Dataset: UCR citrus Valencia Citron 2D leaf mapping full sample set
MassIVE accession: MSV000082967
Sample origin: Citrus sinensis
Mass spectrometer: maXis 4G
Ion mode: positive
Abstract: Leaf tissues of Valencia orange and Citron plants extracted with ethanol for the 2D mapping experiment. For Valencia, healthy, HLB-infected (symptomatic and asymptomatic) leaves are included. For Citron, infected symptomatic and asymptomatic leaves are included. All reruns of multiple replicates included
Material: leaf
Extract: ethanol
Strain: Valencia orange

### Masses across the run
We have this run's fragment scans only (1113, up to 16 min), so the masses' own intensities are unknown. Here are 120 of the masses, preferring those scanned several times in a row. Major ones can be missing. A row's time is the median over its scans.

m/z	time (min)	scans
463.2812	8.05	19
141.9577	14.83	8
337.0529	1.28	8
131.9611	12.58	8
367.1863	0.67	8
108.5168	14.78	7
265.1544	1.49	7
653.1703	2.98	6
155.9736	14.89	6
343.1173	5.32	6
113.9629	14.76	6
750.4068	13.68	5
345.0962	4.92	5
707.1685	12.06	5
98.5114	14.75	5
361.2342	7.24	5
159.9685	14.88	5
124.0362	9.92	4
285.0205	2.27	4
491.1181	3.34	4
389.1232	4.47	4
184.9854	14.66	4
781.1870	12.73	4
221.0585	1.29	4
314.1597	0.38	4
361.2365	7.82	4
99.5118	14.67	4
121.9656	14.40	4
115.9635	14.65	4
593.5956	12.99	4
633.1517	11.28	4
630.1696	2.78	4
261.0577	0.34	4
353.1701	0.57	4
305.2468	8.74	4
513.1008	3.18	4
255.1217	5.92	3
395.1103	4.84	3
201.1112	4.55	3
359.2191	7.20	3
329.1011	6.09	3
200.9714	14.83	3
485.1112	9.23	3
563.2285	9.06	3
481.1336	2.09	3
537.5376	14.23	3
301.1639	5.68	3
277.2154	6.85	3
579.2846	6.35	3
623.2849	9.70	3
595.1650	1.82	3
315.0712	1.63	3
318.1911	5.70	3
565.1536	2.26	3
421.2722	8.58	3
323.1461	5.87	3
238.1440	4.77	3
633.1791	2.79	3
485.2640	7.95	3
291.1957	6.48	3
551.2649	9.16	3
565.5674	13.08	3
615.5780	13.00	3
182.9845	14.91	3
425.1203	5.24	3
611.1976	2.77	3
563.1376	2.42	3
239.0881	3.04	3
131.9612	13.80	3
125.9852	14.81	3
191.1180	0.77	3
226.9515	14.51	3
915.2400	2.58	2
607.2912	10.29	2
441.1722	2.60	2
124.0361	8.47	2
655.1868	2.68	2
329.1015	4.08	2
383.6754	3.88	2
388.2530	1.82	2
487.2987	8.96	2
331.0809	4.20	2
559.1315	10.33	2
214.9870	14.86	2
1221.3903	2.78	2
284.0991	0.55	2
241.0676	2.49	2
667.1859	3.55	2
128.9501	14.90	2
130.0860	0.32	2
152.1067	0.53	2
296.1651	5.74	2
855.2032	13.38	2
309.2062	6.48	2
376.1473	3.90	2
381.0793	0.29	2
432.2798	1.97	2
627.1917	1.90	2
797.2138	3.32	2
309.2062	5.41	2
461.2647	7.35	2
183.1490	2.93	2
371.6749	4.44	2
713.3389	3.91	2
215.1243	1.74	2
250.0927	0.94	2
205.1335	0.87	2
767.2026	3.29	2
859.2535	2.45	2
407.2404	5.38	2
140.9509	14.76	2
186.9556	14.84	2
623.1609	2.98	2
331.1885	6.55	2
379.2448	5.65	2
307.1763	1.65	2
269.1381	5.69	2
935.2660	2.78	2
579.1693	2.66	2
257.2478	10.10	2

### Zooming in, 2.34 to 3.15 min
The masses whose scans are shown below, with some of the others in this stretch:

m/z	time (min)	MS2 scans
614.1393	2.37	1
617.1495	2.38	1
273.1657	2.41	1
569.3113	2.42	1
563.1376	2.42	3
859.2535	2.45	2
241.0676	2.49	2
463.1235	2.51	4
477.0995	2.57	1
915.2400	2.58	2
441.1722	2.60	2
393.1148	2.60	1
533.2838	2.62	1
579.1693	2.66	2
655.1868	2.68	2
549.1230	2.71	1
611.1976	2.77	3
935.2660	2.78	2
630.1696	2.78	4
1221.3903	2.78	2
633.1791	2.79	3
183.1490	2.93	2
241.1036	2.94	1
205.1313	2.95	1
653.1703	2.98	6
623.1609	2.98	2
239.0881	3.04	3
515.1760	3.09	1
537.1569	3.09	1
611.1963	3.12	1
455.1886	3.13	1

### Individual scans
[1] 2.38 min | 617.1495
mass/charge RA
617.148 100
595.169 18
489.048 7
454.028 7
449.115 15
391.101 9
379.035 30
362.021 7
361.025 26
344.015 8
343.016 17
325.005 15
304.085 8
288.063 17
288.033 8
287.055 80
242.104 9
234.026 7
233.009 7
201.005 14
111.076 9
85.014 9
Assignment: [M+Na]+ of C27H30O15; a weak lead is Veronicastroside, CC1OC(OC2C(Oc3cc(O)c4c(=O)cc(-c5ccc(O)c(O)c5)oc4c3)OC(CO)C(O)C2O)C(O)C(O)C1O or something close to it. This scan alone may not settle the call. Confidence 0.52.
Peak assignments: 617.148 C27H30NaO15+ (precursor); 361.025 C9H13O15+; 343.016 C9H11O14+; 325.005 C9H9O13+; 287.055 C15H11O6+
Ranked candidates for C27H30O15 [M+Na]+: 0.07 Veronicastroside, CC1OC(OC2C(Oc3cc(O)c4c(=O)cc(-c5ccc(O)c(O)c5)oc4c3)OC(CO)C(O)C2O)C(O)C(O)C1O; 0.06 CC1OC(OC2C(CO)OC(Oc3cc(O)c4c(=O)c(-c5ccc(O)c(O)c5)coc4c3)C(O)C2O)C(O)C(O)C1O; 0.06 CC1OC(OCC2OC(Oc3c(-c4ccc(O)c(O)c4)oc4cccc(O)c4c3=O)C(O)C(O)C2O)C(O)C(O)C1O; 0.05 CC1OC(Oc2cc(O)c3c(=O)c(OC4OC(C(O)CO)C(O)C4O)c(-c4ccc(O)cc4)oc3c2)C(O)C(O)C1O; 0.03 CC1OC(Oc2cc(O)c3c(=O)cc(-c4ccc(O)c(O)c4)oc3c2)C(O)C(O)C1OC1OC(CO)C(O)C(O)C1O; 0.73 other

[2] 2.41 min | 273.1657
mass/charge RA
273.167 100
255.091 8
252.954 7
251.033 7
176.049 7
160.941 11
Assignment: Ion formula C12H26NaO5+; adduct and structure open. This ion alone may not settle the call.

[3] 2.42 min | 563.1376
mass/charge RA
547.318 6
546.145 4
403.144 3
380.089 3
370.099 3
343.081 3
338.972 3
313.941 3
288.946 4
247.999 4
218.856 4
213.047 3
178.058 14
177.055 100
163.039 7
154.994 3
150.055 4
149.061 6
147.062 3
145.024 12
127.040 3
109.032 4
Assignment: Ion formula probably C26H27O14+. This scan alone may not settle the call. Confidence 0.79.
Peak assignments: 177.055 C10H9O3+; 163.039 C9H7O3+; 149.061 C9H9O2+
Ranked candidates for C26H26O14 [M+H]+: 0.14 COc1cc(C=CC(=O)OC(C(=O)O)C(O)C(OC(=O)C=Cc2ccc(O)c(OC)c2)C(O)C(=O)O)ccc1O; 0.86 other

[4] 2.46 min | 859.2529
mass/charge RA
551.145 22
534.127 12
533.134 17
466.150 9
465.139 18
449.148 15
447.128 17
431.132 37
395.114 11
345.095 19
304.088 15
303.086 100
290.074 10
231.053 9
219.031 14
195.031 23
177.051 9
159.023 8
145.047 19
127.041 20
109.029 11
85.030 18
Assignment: Ion formula probably C37H47O23+. Confidence 0.77.
Peak assignments: 551.145 C18H31O19+; 533.134 C18H29O18+; 465.139 C22H25O11+; 447.128 C22H23O10+; 431.132 C22H23O9+; 345.095 C18H17O7+; 303.086 C16H15O6+; 109.029 C6H5O2+; 85.030 C4H5O2+

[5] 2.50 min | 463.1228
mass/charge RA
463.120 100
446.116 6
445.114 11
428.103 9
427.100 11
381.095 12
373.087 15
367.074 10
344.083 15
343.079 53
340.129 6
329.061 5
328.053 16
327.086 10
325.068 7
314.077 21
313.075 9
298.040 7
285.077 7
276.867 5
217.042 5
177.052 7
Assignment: Ion formula C22H23O11+; adduct and structure open. Confidence 0.99.
Peak assignments: 463.120 C22H23O11+ (precursor); 445.114 C22H21O10+; 427.100 C22H19O9+; 381.095 C21H17O7+; 343.079 C18H15O7+; 327.086 C18H15O6+; 325.068 C18H13O6+; 313.075 C10H17O11+; 285.077 C16H13O5+

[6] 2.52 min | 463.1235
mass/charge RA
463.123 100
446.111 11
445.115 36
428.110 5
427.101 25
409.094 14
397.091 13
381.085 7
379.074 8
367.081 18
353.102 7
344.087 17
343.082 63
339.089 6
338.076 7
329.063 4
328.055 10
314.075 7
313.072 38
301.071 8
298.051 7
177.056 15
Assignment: Ion formula C22H23O11+; adduct and structure open. Confidence 1.00. Likely class: Flavonoids.
Peak assignments: 463.123 C22H23O11+ (precursor); 445.115 C22H21O10+; 427.101 C22H19O9+; 409.094 C22H17O8+; 397.091 C21H17O8+; 367.081 C20H15O7+; 353.102 C20H17O6+; 343.082 C18H15O7+; 329.063 C17H13O7+; 313.072 C17H13O6+; 301.071 C16H13O6+; 177.056 C10H9O3+

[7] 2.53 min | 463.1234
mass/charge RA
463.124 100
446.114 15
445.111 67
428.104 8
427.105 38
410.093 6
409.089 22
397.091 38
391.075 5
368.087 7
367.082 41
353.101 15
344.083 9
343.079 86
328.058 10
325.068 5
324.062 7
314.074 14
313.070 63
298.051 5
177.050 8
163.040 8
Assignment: Ion formula C22H23O11+; adduct and structure open. Confidence 1.00. Likely class: Flavonoids.
Peak assignments: 463.124 C22H23O11+ (precursor); 445.111 C22H21O10+; 427.105 C22H19O9+; 409.089 C22H17O8+; 397.091 C21H17O8+; 367.082 C20H15O7+; 353.101 C20H17O6+; 343.079 C18H15O7+; 325.068 C18H13O6+; 313.070 C17H13O6+; 163.040 C9H7O3+

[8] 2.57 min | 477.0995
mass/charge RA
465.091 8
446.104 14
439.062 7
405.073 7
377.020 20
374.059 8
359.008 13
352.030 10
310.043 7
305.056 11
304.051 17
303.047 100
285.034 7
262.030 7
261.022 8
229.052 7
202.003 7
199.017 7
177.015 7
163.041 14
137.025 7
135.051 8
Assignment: Ion formula probably C22H21O12+. Confidence 0.55.
Peak assignments: 303.047 C15H11O7+; 261.022 C9H9O9+

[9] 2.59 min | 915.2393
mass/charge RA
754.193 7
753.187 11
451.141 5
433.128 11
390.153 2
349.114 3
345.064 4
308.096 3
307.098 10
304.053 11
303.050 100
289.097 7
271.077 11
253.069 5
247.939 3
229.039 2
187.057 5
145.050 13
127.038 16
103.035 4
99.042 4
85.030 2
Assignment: Likely formula C39H46O25 ([M+H]+, ion C39H47O25+). Confidence 0.88.
Peak assignments: 753.187 C33H37O20+; 433.128 C25H21O7+; 307.098 C19H15O4+; 303.050 C15H11O7+; 253.069 C12H13O6+; 145.050 C6H9O4+; 127.038 C6H7O3+

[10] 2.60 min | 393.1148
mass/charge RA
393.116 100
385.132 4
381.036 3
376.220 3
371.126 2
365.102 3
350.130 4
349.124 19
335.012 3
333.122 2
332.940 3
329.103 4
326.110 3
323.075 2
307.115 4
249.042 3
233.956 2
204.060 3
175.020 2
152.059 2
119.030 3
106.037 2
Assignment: Ion formula probably C17H22NaO9+.

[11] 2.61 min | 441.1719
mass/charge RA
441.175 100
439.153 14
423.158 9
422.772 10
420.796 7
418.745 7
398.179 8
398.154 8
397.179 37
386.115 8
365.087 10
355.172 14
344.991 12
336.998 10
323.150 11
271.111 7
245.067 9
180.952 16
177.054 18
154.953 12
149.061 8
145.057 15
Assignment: Ion formula probably C19H30NaO10+. This scan alone may not settle the call.

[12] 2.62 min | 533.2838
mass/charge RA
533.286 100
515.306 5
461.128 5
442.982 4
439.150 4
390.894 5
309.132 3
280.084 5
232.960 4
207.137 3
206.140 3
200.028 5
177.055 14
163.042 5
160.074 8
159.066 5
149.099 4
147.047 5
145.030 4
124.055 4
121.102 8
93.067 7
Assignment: No confident formula. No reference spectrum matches.

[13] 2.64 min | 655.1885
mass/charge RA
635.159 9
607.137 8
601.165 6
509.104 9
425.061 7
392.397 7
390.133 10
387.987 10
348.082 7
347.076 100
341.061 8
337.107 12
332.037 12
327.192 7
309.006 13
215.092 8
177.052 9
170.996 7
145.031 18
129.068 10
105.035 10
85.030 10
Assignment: Ion formula C29H35O17+; adduct and structure open. Confidence 0.98. Likely class: Flavonoids.
Peak assignments: 509.104 C26H21O11+; 347.076 C17H15O8+; 337.107 C20H17O5+; 327.192 C21H27O3+; 309.006 C9H9O12+; 215.092 C10H15O5+

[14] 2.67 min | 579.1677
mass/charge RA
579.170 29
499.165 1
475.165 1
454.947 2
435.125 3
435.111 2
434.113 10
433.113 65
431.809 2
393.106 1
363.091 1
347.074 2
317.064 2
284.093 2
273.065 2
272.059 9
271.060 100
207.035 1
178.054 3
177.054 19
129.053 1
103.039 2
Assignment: [M+H]+ of C27H30O14; a weak lead is Isorhoifolin, CC1OC(OCC2OC(Oc3cc(O)c4c(=O)cc(-c5ccc(O)cc5)oc4c3)C(O)C(O)C2O)C(O)C(O)C1O or something close to it. Confidence 0.66.
Peak assignments: 579.170 C27H31O14+ (precursor); 433.113 C21H21O10+; 271.060 C15H11O5+; 177.054 C10H9O3+

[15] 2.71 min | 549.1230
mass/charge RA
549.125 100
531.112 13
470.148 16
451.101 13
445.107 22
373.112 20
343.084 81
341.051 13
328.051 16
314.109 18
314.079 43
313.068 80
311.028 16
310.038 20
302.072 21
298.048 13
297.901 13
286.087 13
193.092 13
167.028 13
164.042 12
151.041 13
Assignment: Ion formula C25H25O14+; adduct and structure open.

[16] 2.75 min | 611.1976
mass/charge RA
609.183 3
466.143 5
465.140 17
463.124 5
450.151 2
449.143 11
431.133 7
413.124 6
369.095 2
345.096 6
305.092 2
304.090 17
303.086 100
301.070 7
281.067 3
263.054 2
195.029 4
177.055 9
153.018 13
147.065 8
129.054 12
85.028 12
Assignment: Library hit: Hesperidin; C28H34O15; [M+H]+; COc1ccc(C2CC(=O)c3c(O)cc(OC4OC(COC5OC(C)C(O)C(O)C5O)C(O)C(O)C4O)cc3O2)cc1O. Stereochemistry is not determined. Compound class: Flavonoids.
Peak assignments: 465.140 C22H25O11+; 449.143 C22H25O10+; 431.133 C22H23O9+; 413.124 C22H21O8+; 369.095 C20H17O7+; 345.096 C18H17O7+; 303.086 C16H15O6+; 263.054 C13H11O6+; 195.029 C9H7O5+; 177.055 C10H9O3+; 153.018 C7H5O4+; 147.065 C6H11O4+; 129.054 C6H9O3+; 85.028 C4H5O2+

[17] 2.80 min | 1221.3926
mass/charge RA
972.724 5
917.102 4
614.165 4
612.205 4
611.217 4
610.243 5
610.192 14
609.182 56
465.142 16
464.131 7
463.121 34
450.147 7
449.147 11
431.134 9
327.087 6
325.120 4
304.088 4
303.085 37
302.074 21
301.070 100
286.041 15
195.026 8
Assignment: Comes out with scan 16, and together they fit one molecule, C28H34O15, as [M+H]+ there and [2M+H]+ here. That would make the ion C56H69O30+.
Peak assignments: 917.102 C35H33O29+; 463.121 C22H23O11+; 449.147 C15H29O15+; 431.134 C22H23O9+; 327.087 C18H15O6+; 303.085 C16H15O6+; 301.070 C16H13O6+

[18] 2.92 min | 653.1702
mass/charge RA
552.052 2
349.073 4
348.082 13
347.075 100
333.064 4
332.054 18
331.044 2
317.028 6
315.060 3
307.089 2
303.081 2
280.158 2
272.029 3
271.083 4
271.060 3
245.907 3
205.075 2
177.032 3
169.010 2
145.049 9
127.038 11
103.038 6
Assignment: Ion formula C29H33O17+; adduct and structure open. Confidence 1.00.
Peak assignments: 349.073 C13H17O11+; 347.075 C17H15O8+; 333.064 C9H17O13+; 317.028 C15H9O8+; 145.049 C6H9O4+; 127.038 C6H7O3+; 103.038 C4H7O3+

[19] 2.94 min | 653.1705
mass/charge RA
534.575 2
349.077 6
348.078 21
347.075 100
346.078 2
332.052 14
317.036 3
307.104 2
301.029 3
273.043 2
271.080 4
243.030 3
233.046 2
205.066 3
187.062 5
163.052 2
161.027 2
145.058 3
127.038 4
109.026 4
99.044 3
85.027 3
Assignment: Ion formula C29H33O17+; adduct and structure open. Confidence 1.00.
Peak assignments: 347.075 C17H15O8+; 271.080 C12H15O7+

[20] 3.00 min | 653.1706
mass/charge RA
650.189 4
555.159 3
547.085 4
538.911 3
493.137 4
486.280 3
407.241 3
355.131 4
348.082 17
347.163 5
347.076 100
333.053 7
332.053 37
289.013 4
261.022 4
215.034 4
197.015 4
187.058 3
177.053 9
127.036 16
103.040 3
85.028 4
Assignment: Likely formula C29H32O17 ([M+H]+, ion C29H33O17+). Confidence 0.94.
Peak assignments: 355.131 C24H19O3+; 347.163 C23H23O3+; 347.076 C17H15O8+; 177.053 C10H9O3+
Ranked candidates for C29H32O17 [M+H]+: 0.29 COc1cc(-c2oc3c(OC)c(O)cc(O)c3c(=O)c2OC2OC(COC(=O)CC(C)(O)CC(=O)O)C(O)C(O)C2O)ccc1O; 0.07 COc1cc(-c2oc3cc(O)c(OC)c(O)c3c(=O)c2OC2OC(COC(=O)CC(C)(O)CC(=O)O)C(O)C(O)C2O)ccc1O (in silico); 0.64 other

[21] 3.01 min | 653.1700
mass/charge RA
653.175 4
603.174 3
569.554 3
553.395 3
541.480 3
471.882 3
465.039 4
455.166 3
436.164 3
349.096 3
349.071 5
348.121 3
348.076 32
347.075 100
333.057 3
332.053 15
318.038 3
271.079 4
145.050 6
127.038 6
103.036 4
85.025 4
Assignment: Likely formula C29H32O17 ([M+H]+, ion C29H33O17+). Confidence 0.95.
Peak assignments: 653.175 C29H33O17+ (precursor); 349.071 C20H13O6+; 347.075 C17H15O8+; 145.050 C6H9O4+; 127.038 C6H7O3+
Ranked candidates for C29H32O17 [M+H]+: 0.29 COc1cc(-c2oc3c(OC)c(O)cc(O)c3c(=O)c2OC2OC(COC(=O)CC(C)(O)CC(=O)O)C(O)C(O)C2O)ccc1O; 0.07 COc1cc(-c2oc3cc(O)c(OC)c(O)c3c(=O)c2OC2OC(COC(=O)CC(C)(O)CC(=O)O)C(O)C(O)C2O)ccc1O (in silico); 0.64 other

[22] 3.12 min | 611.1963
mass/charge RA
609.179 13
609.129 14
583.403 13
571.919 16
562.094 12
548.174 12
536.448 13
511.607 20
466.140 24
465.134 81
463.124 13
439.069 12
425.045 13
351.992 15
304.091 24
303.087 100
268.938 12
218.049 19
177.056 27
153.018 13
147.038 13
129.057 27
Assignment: [M+H]+ of C28H34O15; probably Hesperidin, COc1ccc(C2CC(=O)c3c(O)cc(OC4OC(COC5OC(C)C(O)C(O)C5O)C(O)C(O)C4O)cc3O2)cc1O or a near isomer.

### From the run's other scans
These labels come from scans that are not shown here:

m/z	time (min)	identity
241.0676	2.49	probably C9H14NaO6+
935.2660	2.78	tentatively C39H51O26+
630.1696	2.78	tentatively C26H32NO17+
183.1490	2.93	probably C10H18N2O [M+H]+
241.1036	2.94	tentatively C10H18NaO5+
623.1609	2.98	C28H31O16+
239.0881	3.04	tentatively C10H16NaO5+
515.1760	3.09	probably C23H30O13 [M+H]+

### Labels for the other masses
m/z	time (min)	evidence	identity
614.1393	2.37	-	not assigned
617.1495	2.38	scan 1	tentatively Veronicastroside or an isomer, C27H30O15 [M+Na]+
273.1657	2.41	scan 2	probably C12H26NaO5+
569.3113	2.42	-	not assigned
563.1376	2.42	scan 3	tentatively C26H27O14+
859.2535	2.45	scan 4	tentatively C37H47O23+
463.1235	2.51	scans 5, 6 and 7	C22H23O11+
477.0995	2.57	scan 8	tentatively C22H21O12+
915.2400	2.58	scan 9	probably C39H46O25 [M+H]+
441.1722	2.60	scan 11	tentatively C19H30NaO10+
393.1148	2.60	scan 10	tentatively C17H22NaO9+
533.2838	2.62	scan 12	not assigned
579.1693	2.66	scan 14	tentatively Isorhoifolin or an isomer, C27H30O14 [M+H]+
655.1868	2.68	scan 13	C29H35O17+
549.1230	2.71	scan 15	probably C25H25O14+
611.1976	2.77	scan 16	putatively Hesperidin or an isomer, C28H34O15 [M+H]+
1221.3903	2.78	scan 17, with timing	probably [2M+H]+ of the molecule that gives 611.1976 (putatively Hesperidin or an isomer)
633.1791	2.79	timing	probably [M+Na]+ of the molecule that gives 611.1976 (putatively Hesperidin or an isomer)
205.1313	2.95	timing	probably [M+Na]+ of the molecule that gives 183.1490 (C10H18N2O)
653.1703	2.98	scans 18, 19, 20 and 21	probably C29H32O17 [M+H]+
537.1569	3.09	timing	probably [M+Na]+ of the molecule that gives 515.1760 (C23H30O13)
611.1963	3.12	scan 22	likely Hesperidin or an isomer, C28H34O15 [M+H]+
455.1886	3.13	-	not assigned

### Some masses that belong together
- At 2.77 min, 3 masses probably come from one molecule, putatively Hesperidin or an isomer (C28H34O15): 611.1976 [M+H]+, 633.1791 [M+Na]+ and 1221.3903 [2M+H]+.
- At 2.93 min, 2 masses probably come from one molecule, C10H18N2O: 183.1490 [M+H]+ and 205.1313 [M+Na]+.
- At 3.09 min, 2 masses probably come from one molecule, C23H30O13: 515.1760 [M+H]+ and 537.1569 [M+Na]+.